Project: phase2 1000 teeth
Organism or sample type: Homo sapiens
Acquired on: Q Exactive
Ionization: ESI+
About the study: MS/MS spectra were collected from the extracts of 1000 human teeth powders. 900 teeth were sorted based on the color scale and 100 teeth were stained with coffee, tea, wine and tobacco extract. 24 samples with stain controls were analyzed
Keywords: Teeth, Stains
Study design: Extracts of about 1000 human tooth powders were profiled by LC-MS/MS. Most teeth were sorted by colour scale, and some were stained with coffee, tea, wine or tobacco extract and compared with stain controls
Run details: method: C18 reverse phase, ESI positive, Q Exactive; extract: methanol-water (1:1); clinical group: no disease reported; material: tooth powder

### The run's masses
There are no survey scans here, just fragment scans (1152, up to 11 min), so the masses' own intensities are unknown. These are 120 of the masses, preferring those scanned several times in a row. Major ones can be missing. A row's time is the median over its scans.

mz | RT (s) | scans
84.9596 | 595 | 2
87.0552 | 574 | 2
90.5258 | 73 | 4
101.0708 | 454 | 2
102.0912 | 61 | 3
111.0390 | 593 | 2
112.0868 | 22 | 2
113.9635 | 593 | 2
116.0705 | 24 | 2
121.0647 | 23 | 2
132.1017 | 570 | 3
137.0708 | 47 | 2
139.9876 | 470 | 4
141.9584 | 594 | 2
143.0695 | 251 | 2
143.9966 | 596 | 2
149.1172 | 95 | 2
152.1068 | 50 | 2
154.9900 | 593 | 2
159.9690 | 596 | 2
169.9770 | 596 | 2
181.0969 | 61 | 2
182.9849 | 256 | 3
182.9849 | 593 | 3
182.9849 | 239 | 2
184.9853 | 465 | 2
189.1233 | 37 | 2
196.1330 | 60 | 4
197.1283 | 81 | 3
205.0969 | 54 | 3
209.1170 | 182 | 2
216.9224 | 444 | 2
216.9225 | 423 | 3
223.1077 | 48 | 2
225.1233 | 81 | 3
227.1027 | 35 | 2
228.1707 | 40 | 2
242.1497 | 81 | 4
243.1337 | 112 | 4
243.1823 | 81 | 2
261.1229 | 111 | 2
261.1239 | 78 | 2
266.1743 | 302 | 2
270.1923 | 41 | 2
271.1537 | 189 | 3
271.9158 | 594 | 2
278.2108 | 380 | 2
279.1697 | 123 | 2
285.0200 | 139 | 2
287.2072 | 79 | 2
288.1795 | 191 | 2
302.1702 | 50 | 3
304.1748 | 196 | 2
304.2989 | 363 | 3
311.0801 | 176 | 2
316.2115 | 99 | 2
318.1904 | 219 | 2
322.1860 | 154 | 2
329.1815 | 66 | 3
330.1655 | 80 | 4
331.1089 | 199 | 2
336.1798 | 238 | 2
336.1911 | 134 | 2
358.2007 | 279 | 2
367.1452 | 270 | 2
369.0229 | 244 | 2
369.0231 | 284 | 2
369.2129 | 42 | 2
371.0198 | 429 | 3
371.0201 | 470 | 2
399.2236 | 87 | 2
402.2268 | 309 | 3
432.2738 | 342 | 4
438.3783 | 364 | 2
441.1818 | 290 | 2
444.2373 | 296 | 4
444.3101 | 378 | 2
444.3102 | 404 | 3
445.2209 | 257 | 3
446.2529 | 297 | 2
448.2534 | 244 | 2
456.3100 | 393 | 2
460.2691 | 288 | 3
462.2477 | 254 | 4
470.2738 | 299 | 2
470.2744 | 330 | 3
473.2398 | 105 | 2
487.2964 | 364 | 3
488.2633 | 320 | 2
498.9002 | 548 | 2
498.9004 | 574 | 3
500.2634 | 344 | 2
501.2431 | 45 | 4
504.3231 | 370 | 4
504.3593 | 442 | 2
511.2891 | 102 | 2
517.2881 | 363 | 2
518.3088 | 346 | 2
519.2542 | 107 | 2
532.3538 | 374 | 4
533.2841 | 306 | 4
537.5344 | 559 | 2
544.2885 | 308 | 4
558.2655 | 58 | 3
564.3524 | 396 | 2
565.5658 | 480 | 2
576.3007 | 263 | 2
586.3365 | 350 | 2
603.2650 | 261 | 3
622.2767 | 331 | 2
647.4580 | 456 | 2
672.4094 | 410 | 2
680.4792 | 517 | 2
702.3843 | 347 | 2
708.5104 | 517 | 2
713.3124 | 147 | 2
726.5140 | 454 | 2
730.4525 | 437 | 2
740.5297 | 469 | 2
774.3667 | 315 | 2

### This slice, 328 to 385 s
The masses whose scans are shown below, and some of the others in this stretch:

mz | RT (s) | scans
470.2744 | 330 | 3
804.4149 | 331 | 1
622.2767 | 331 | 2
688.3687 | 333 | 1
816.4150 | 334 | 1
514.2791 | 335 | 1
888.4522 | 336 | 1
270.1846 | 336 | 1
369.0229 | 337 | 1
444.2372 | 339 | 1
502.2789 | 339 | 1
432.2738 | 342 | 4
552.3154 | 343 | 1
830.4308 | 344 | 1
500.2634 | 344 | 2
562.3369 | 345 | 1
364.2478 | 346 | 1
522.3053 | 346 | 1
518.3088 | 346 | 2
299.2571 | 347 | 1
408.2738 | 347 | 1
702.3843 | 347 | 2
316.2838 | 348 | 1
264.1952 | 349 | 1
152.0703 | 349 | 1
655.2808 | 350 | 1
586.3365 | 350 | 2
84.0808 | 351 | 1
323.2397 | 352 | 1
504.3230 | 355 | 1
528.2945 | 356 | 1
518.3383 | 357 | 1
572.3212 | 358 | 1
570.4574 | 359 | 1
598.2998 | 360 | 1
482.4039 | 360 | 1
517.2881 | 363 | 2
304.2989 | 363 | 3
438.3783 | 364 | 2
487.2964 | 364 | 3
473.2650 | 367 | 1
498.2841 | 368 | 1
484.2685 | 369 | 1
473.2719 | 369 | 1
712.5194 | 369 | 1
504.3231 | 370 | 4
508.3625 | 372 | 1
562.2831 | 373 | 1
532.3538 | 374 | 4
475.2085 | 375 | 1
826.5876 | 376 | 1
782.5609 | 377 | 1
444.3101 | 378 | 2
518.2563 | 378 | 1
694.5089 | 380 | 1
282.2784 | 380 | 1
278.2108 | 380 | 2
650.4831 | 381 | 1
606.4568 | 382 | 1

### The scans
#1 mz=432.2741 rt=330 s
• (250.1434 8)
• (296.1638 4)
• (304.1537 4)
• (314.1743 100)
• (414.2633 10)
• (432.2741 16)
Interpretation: Tentative composition C25H38NO5+. Confidence 0.79.
Fragment ions: m/z 250.1434 C14H20NO3+ (C11H18O2 lost); m/z 304.1537 C17H22NO4+ (C8H16O lost); m/z 314.1743 C19H24NO3+ (C6H14O2 lost); m/z 414.2633 C25H36NO4+ (H2O lost); m/z 432.2741 C25H38NO5+ precursor

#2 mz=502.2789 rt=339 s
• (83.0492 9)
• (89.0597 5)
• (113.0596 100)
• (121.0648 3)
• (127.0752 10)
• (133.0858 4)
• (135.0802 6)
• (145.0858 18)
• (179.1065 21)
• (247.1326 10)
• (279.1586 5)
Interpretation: C28H40NO7+; most likely C28H36O7 as [M+NH4]+. No structure assigned. Confidence 0.97.
Fragment ions: m/z 83.0492 C5H7O+; m/z 113.0596 C6H9O2+; m/z 127.0752 C7H11O2+; m/z 135.0802 C9H11O+; m/z 145.0858 C7H13O3+; m/z 179.1065 C11H15O2+; m/z 247.1326 C15H19O3+; m/z 279.1586 C16H23O4+

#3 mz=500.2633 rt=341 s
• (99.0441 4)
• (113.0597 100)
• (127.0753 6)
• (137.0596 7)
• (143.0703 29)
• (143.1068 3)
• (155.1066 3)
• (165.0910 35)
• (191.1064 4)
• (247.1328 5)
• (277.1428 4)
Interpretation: C28H38NO7+; most likely C28H34O7 as [M+NH4]+. No structure assigned. Confidence 0.96.
Structure candidates for C28H34O7 [M+NH4]+, most likely first: C=C(C)C(=O)OCCOc1ccc(C(C)(C)c2ccc(OCC(O)COC(=O)C(=C)C)cc2)cc1: 0.14; C=C(C)C(=O)OCCOc1ccc(C(C)(C)c2ccc(OCCOC(=O)C(=C)COC)cc2)cc1 (in silico): 0.06; something else: 0.80
Fragment ions: m/z 99.0441 C5H7O2+; m/z 113.0597 C6H9O2+; m/z 127.0753 C7H11O2+; m/z 137.0596 C8H9O2+; m/z 143.0703 C7H11O3+; m/z 165.0910 C10H13O2+; m/z 191.1064 C12H15O2+; m/z 247.1328 C15H19O3+; m/z 277.1428 C16H21O4+

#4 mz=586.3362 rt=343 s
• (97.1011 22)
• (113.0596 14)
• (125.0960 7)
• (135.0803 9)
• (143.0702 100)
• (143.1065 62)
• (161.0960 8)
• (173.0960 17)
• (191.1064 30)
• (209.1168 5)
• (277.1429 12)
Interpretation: C33H48NO8+; most likely C33H44O8 as [M+NH4]+. No structure assigned. Confidence 0.98. Class: Benzene and substituted derivatives.
Fragment ions: m/z 97.1011 C7H13+; m/z 113.0596 C6H9O2+; m/z 125.0960 C8H13O+; m/z 135.0803 C9H11O+; m/z 143.0702 C7H11O3+; m/z 143.1065 C8H15O2+; m/z 161.0960 C11H13O+; m/z 173.0960 C12H13O+; m/z 191.1064 C12H15O2+; m/z 209.1168 C12H17O3+; m/z 277.1429 C16H21O4+

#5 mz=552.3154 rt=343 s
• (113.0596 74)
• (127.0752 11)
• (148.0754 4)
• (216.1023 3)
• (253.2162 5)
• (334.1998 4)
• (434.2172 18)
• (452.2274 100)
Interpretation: Composition C29H46NO9+; not identified further. Confidence 0.95.
Fragment ions: m/z 113.0596 C6H9O2+; m/z 127.0752 C7H11O2+; m/z 253.2162 C16H29O2+; m/z 434.2172 C23H32NO7+ (C6H14O2 lost); m/z 452.2274 C23H34NO8+ (C6H12O lost)

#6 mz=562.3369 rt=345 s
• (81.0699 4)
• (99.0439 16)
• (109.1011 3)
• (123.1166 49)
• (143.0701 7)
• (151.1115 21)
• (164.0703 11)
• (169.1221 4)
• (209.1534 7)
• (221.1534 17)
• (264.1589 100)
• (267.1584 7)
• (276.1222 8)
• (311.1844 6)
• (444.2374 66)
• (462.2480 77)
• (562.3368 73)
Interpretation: Composition C31H48NO8+; not identified further. Confidence 0.90.
Fragment ions: m/z 99.0439 C5H7O2+; m/z 123.1166 C9H15+; m/z 143.0701 C7H11O3+; m/z 151.1115 C10H15O+; m/z 164.0703 C9H10NO2+; m/z 209.1534 C13H21O2+; m/z 221.1534 C14H21O2+; m/z 264.1589 C15H22NO3+; m/z 267.1584 C15H23O4+; m/z 276.1222 C15H18NO4+; m/z 311.1844 C17H27O5+; m/z 444.2374 C25H34NO6+ (C6H14O2 lost); m/z 462.2480 C25H36NO7+ (C6H12O lost); m/z 562.3368 C31H48NO8+ precursor

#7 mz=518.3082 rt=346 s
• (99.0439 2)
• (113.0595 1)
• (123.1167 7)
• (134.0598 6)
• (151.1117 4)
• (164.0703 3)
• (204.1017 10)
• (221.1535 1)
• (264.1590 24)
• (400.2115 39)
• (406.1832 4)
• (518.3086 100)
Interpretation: C27H45NNaO7+; most likely C27H45NO7 as [M+Na]+. No structure assigned. Another ion of the same compound would help confirm this. Confidence 0.74.
Fragment ions: m/z 99.0439 C5H7O2+; m/z 123.1167 C9H15+; m/z 134.0598 C8H8NO+; m/z 151.1117 C10H15O+; m/z 164.0703 C9H10NO2+; m/z 204.1017 C12H14NO2+; m/z 264.1590 C15H22NO3+; m/z 406.1832 C19H29NNaO7+ (C8H16 lost); m/z 518.3086 C27H45NNaO7+ precursor

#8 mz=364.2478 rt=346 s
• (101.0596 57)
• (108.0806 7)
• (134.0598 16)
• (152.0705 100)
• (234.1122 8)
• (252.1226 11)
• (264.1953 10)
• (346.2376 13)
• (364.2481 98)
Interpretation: C21H34NO4+; most likely C21H33NO4 as [M+H]+. No structure assigned. Confidence 0.94.
Fragment ions: m/z 101.0596 C5H9O2+; m/z 108.0806 C7H10N+; m/z 134.0598 C8H8NO+; m/z 152.0705 C8H10NO2+; m/z 234.1122 C13H16NO3+ (C8H18O lost); m/z 252.1226 C13H18NO4+ (C8H16 lost); m/z 264.1953 C16H26NO2+ (C5H8O2 lost); m/z 346.2376 C21H32NO3+ (H2O lost); m/z 364.2481 C21H34NO4+ precursor

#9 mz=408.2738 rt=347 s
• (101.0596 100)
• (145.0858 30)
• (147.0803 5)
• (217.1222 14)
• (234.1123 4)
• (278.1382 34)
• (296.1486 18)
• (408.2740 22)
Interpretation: Composition C23H38NO5+; not identified further. Confidence 0.99.
Fragment ions: m/z 101.0596 C5H9O2+; m/z 145.0858 C7H13O3+; m/z 147.0803 C10H11O+; m/z 217.1222 C14H17O2+ (C9H21NO3 lost); m/z 278.1382 C15H20NO4+ (C8H18O lost); m/z 296.1486 C15H22NO5+ (C8H16 lost); m/z 408.2740 C23H38NO5+ precursor

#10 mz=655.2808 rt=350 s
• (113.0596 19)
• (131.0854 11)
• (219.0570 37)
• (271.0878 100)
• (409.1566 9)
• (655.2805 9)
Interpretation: Formula candidates: C39H44O7P+ 0.12. Low-mass fragments fit 131.0854 C10H11+.

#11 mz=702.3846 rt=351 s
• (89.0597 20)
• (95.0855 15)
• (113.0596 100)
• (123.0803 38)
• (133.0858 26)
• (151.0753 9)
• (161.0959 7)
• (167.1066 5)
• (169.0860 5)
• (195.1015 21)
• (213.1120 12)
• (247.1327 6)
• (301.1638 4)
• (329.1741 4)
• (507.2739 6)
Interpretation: Tentative composition C38H56NO11+. Confidence 0.54.
Fragment ions: m/z 95.0855 C7H11+; m/z 113.0596 C6H9O2+; m/z 123.0803 C8H11O+; m/z 151.0753 C9H11O2+; m/z 161.0959 C11H13O+; m/z 167.1066 C10H15O2+; m/z 169.0860 C9H13O3+; m/z 195.1015 C11H15O3+; m/z 213.1120 C11H17O4+; m/z 247.1327 C15H19O3+; m/z 507.2739 C31H39O6+ (C7H17NO5 lost)

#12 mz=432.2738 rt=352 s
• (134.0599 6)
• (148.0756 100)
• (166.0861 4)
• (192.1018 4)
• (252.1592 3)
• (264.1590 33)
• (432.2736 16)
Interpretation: Tentative composition C25H38NO5+. Confidence 0.73.
Fragment ions: m/z 134.0599 C8H8NO+; m/z 148.0756 C9H10NO+; m/z 192.1018 C11H14NO2+; m/z 264.1590 C15H22NO3+ (C10H16O2 lost); m/z 432.2736 C25H38NO5+ precursor

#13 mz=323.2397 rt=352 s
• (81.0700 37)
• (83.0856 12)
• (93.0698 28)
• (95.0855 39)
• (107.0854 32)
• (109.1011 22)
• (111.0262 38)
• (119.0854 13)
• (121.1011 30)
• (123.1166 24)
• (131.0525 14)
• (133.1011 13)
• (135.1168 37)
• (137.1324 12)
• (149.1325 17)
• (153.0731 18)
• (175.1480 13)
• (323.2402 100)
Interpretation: C20H35OS+ fits the precursor's mass; [M+H]+ of C20H34OS. Structure not assigned.
Fragment ions: m/z 81.0700 C6H9+; m/z 83.0856 C6H11+; m/z 93.0698 C7H9+; m/z 95.0855 C7H11+; m/z 107.0854 C8H11+; m/z 109.1011 C8H13+; m/z 111.0262 C6H7S+; m/z 119.0854 C9H11+; m/z 121.1011 C9H13+; m/z 123.1166 C9H15+; m/z 131.0525 C6H11OS+ (C14H24 lost); m/z 133.1011 C10H13+ (C10H22OS lost); m/z 135.1168 C10H15+ (C10H20OS lost); m/z 137.1324 C10H17+ (C10H18OS lost); m/z 149.1325 C11H17+ (C9H18OS lost); m/z 153.0731 C9H13S+ (C11H22O lost); m/z 175.1480 C13H19+ (C7H16OS lost); m/z 323.2402 C20H35OS+ precursor

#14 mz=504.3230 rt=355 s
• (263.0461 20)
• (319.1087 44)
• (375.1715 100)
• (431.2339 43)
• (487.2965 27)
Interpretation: [M+NH4]+ of C29H43O4P; best candidate, uncertain: CC(C)(C)c1cc2c(c(C(C)(C)C)c1)OP(=O)(O)Oc1c(cc(C(C)(C)C)cc1C(C)(C)C)C2. Confidence 0.63.
Structure candidates for C29H43O4P [M+NH4]+, most likely first: CC(C)(C)c1cc2c(c(C(C)(C)C)c1)OP(=O)(O)Oc1c(cc(C(C)(C)C)cc1C(C)(C)C)C2: 0.63; something else: 0.37
Fragment ions: m/z 263.0461 C13H12O4P+; m/z 319.1087 C17H20O4P+ (C12H27N lost); m/z 375.1715 C21H28O4P+ (C8H19N lost); m/z 431.2339 C25H36O4P+ (C4H11N lost); m/z 487.2965 C29H44O4P+ (NH3 lost)

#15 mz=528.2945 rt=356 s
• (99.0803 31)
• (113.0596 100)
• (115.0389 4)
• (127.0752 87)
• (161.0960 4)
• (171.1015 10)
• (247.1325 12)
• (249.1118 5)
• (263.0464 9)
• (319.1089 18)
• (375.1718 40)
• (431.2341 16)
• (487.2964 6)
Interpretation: C30H42NO7+; most likely C30H38O7 as [M+NH4]+. No structure assigned. Confidence 0.98.
Fragment ions: m/z 99.0803 C6H11O+; m/z 113.0596 C6H9O2+; m/z 127.0752 C7H11O2+; m/z 171.1015 C9H15O3+; m/z 247.1325 C15H19O3+; m/z 249.1118 C14H17O4+

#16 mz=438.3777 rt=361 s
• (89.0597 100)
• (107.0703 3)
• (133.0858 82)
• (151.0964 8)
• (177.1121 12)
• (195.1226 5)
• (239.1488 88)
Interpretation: C23H52NO6+; most likely C23H48O6 as [M+NH4]+. No structure assigned. Confidence 0.89. Class: Organooxygen compounds.
Structure candidates for C23H48O6 [M+NH4]+, most likely first: 2-[2-[2-[2-(2-tridecoxyethoxy)ethoxy]ethoxy]ethoxy]ethanol, CCCCCCCCCCCCCOCCOCCOCCOCCOCCO: 0.20; CCCCCCCCCCCC(C)OCCOCCOCCOCCOCCO (in silico): 0.11; something else: 0.69
Fragment ions: m/z 151.0964 C6H15O4+; m/z 195.1226 C8H19O5+; m/z 239.1488 C10H23O6+ (C13H29N lost)

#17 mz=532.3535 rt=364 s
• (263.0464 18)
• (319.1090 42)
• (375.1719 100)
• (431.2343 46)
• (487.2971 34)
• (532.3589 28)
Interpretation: Tentative composition C24H54NO9S+. A better scan would help confirm this.

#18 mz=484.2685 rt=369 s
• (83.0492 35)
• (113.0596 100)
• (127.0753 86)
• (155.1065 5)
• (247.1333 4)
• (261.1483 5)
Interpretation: C28H38NO6+; most likely C28H34O6 as [M+NH4]+. No structure assigned. Confidence 0.99.
Structure candidates for C28H34O6 [M+NH4]+, most likely first: C=C(C)C(=O)OCCOc1ccc(C(C)(C)c2ccc(OCCOC(=O)C(C)=CC)cc2)cc1 (in silico): 0.19; something else: 0.81
Fragment ions: m/z 83.0492 C5H7O+; m/z 113.0596 C6H9O2+; m/z 127.0753 C7H11O2+; m/z 155.1065 C9H15O2+; m/z 247.1333 C15H19O3+; m/z 261.1483 C16H21O3+

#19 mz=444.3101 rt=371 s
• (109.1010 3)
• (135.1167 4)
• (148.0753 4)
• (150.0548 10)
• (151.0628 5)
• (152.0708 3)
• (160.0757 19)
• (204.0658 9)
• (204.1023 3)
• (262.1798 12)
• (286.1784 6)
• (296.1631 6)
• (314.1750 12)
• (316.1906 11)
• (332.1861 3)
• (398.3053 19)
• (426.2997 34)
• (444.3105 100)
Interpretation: Composition C27H42NO4+; not identified further. Confidence 1.00.
Fragment ions: m/z 109.1010 C8H13+; m/z 135.1167 C10H15+; m/z 148.0753 C9H10NO+; m/z 150.0548 C8H8NO2+; m/z 151.0628 C8H9NO2+•; m/z 152.0708 C8H10NO2+; m/z 160.0757 C10H10NO+; m/z 204.0658 C11H10NO3+; m/z 204.1023 C12H14NO2+; m/z 262.1798 C16H24NO2+ (C11H18O2 lost); m/z 286.1784 C18H24NO2+ (C9H18O2 lost); m/z 314.1750 C19H24NO3+ (C8H18O lost); m/z 316.1906 C19H26NO3+ (C8H16O lost); m/z 332.1861 C19H26NO4+ (C8H16 lost); m/z 398.3053 C26H40NO2+ (CH2O2 lost); m/z 426.2997 C27H40NO3+ (H2O lost); m/z 444.3105 C27H42NO4+ precursor

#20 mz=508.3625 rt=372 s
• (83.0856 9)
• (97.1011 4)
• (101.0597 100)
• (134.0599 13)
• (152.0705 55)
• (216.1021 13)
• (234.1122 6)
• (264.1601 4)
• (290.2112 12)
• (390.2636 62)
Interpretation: Composition C29H50NO6+; not identified further. Confidence 0.97.
Fragment ions: m/z 83.0856 C6H11+; m/z 101.0597 C5H9O2+; m/z 134.0599 C8H8NO+; m/z 152.0705 C8H10NO2+; m/z 216.1021 C13H14NO2+; m/z 234.1122 C13H16NO3+; m/z 290.2112 C18H28NO2+; m/z 390.2636 C23H36NO4+ (C6H14O2 lost)

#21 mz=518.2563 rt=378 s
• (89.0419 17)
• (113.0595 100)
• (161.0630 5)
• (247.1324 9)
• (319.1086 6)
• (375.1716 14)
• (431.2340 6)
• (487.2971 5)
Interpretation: Formula candidates: C28H40NO6S+ 0.55. Top candidate: [M+H]+ of C28H39NO6S. If C28H40NO6S+: assigned ions: 247.1324 C15H19O3+, 161.0630 C7H13O2S+, 113.0595 C6H9O2+, 89.0419 C4H9S+.

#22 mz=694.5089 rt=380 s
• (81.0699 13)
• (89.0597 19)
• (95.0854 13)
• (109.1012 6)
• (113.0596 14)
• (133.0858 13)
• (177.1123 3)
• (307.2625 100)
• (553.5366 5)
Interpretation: C36H72NO11+; most likely C36H68O11 as [M+NH4]+. No structure assigned. Confidence 0.93.
Structure candidates for C36H68O11 [M+NH4]+, most likely first: CCCCCC=CCC=CCCCCCCCC(=O)OCCOCCOCCOCCOCCOCCOCCOCCOCCO (in silico): 0.22; something else: 0.78
Fragment ions: m/z 81.0699 C6H9+; m/z 89.0597 C4H9O2+; m/z 95.0854 C7H11+; m/z 109.1012 C8H13+; m/z 113.0596 C6H9O2+; m/z 133.0858 C6H13O3+; m/z 307.2625 C20H35O2+

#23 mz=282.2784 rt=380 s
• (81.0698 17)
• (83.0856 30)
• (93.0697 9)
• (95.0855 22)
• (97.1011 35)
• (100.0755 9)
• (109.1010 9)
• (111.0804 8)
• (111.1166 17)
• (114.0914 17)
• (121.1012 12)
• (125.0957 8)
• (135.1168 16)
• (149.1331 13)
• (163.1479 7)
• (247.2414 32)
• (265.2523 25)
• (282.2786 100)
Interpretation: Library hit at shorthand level: FA 18:1 amide | C18H35NO | [M+H]+.
Fragment ions: m/z 81.0698 C6H9+; m/z 83.0856 C6H11+ (C12H25NO lost); m/z 93.0697 C7H9+; m/z 95.0855 C7H11+ (C11H25NO lost); m/z 97.1011 C7H13+ (C11H23NO lost); m/z 100.0755 C5H10NO+ (C13H26 lost); m/z 109.1010 C8H13+ (C10H23NO lost); m/z 111.0804 C7H11O+ (C11H25N lost); m/z 111.1166 C8H15+ (C10H21NO lost); m/z 114.0914 C6H12NO+ (C12H24 lost); m/z 121.1012 C9H13+; m/z 125.0957 C8H13O+ (C10H23N lost); m/z 135.1168 C10H15+; m/z 149.1331 C11H17+; m/z 247.2414 C18H31+ (H2O + NH3 lost); m/z 265.2523 C18H33O+ (NH3 lost); m/z 282.2786 C18H36NO+ precursor

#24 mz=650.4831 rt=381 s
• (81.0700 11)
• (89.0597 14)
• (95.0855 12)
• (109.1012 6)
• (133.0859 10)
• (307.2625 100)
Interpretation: C34H68NO10+; most likely C34H64O10 as [M+NH4]+. No structure assigned. Confidence 0.94. Class: Fatty Acyls.
Structure candidates for C34H64O10 [M+NH4]+, most likely first: CCCCCC=CCC=CCCCCCCCC(=O)OCCOCCOCCOCCOCCOCCOCCOCCO (in silico): 0.19; something else: 0.81
Fragment ions: m/z 81.0700 C6H9+; m/z 95.0855 C7H11+; m/z 109.1012 C8H13+; m/z 307.2625 C20H35O2+

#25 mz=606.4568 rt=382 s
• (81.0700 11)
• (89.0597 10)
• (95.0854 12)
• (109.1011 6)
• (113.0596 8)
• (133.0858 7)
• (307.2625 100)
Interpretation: C32H64NO9+; most likely C32H60O9 as [M+NH4]+. No structure assigned. Confidence 0.90. Class: Fatty Acyls.
Structure candidates for C32H60O9 [M+NH4]+, most likely first: CCCCCC=CCC=CCCCCCCCC(=O)OCCOCCOCCOCCOCCOCCOCCO (in silico): 0.18; something else: 0.82
Fragment ions: m/z 81.0700 C6H9+; m/z 95.0854 C7H11+; m/z 109.1011 C8H13+; m/z 113.0596 C6H9O2+; m/z 307.2625 C20H35O2+

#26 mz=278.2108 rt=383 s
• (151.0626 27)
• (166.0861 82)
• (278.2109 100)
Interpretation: [M+H]+ of C17H27NO2: 2-Ethylhexyl 4-(dimethylamino)benzoate, CCCCC(CC)COC(=O)c1ccc(N(C)C)cc1. Confidence 0.93.
Structure candidates for C17H27NO2 [M+H]+, most likely first: 2-Ethylhexyl 4-(dimethylamino)benzoate, CCCCC(CC)COC(=O)c1ccc(N(C)C)cc1: 0.93; something else: 0.07
Fragment ions: m/z 151.0626 C8H9NO2+•; m/z 166.0861 C9H12NO2+ (piece *OC(=O)c1ccc(N(C)C)cc1); m/z 278.2109 C17H28NO2+ precursor

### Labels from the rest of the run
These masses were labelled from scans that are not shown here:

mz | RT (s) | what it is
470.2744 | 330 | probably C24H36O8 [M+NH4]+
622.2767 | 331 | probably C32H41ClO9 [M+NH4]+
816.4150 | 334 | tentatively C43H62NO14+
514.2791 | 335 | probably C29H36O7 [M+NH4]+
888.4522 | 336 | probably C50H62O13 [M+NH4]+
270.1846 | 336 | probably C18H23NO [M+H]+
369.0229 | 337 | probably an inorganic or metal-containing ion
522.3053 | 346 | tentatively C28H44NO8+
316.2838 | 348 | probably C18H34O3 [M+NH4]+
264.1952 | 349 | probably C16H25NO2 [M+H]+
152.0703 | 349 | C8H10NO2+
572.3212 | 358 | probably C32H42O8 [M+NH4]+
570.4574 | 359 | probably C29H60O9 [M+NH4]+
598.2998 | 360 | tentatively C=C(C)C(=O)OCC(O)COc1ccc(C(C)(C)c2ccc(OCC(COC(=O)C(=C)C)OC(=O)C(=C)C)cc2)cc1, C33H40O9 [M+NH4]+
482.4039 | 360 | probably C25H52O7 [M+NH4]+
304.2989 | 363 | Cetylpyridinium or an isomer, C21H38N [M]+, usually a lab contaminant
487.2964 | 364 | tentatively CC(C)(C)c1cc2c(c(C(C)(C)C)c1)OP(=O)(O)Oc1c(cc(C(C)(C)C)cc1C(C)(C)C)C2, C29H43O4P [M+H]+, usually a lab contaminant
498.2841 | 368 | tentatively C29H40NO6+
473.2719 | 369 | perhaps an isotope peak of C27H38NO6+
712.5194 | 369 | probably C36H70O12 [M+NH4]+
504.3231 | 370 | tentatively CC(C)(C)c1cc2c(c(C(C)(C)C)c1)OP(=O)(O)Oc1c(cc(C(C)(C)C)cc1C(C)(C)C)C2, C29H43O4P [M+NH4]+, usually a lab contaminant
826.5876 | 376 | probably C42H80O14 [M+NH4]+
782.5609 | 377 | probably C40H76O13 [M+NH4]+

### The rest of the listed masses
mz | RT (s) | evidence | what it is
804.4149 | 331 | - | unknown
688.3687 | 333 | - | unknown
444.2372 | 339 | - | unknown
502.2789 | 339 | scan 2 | probably C28H36O7 [M+NH4]+
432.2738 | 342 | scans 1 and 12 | tentatively C25H38NO5+
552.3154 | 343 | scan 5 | C29H46NO9+
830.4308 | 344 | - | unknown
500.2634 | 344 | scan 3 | probably C28H34O7 [M+NH4]+
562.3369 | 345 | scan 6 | C31H48NO8+
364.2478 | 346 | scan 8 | probably C21H33NO4 [M+H]+
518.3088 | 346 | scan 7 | probably C27H45NO7 [M+Na]+
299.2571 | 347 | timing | probably [M+H]+ of the molecule that gives 316.2838 (C18H34O3)
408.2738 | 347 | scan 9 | C23H38NO5+
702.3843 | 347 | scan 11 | tentatively C38H56NO11+
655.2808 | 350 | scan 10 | unknown
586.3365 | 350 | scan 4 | probably C33H44O8 [M+NH4]+
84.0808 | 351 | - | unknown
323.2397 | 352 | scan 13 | probably C20H34OS [M+H]+
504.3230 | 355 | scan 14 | tentatively CC(C)(C)c1cc2c(c(C(C)(C)C)c1)OP(=O)(O)Oc1c(cc(C(C)(C)C)cc1C(C)(C)C)C2, C29H43O4P [M+NH4]+, usually a lab contaminant
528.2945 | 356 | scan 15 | probably C30H38O7 [M+NH4]+
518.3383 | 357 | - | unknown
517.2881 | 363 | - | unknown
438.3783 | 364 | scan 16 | probably C23H48O6 [M+NH4]+
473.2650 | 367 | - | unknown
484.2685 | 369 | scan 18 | probably C28H34O6 [M+NH4]+
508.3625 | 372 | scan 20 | C29H50NO6+
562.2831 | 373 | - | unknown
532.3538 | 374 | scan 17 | tentatively C24H54NO9S+
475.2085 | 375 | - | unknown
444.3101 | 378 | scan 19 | C27H42NO4+
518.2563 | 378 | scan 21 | unknown
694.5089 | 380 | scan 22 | probably C36H68O11 [M+NH4]+
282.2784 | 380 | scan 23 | putatively FA 18:1 amide, C18H35NO [M+H]+, usually a lab contaminant
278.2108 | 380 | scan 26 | 2-Ethylhexyl 4-(dimethylamino)benzoate, C17H27NO2 [M+H]+
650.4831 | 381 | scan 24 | probably C34H64O10 [M+NH4]+
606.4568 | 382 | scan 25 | probably C32H60O9 [M+NH4]+

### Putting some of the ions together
- At 348 s, 2 masses probably come from one molecule, C18H34O3: 316.2838 [M+NH4]+ and 299.2571 [M+H]+.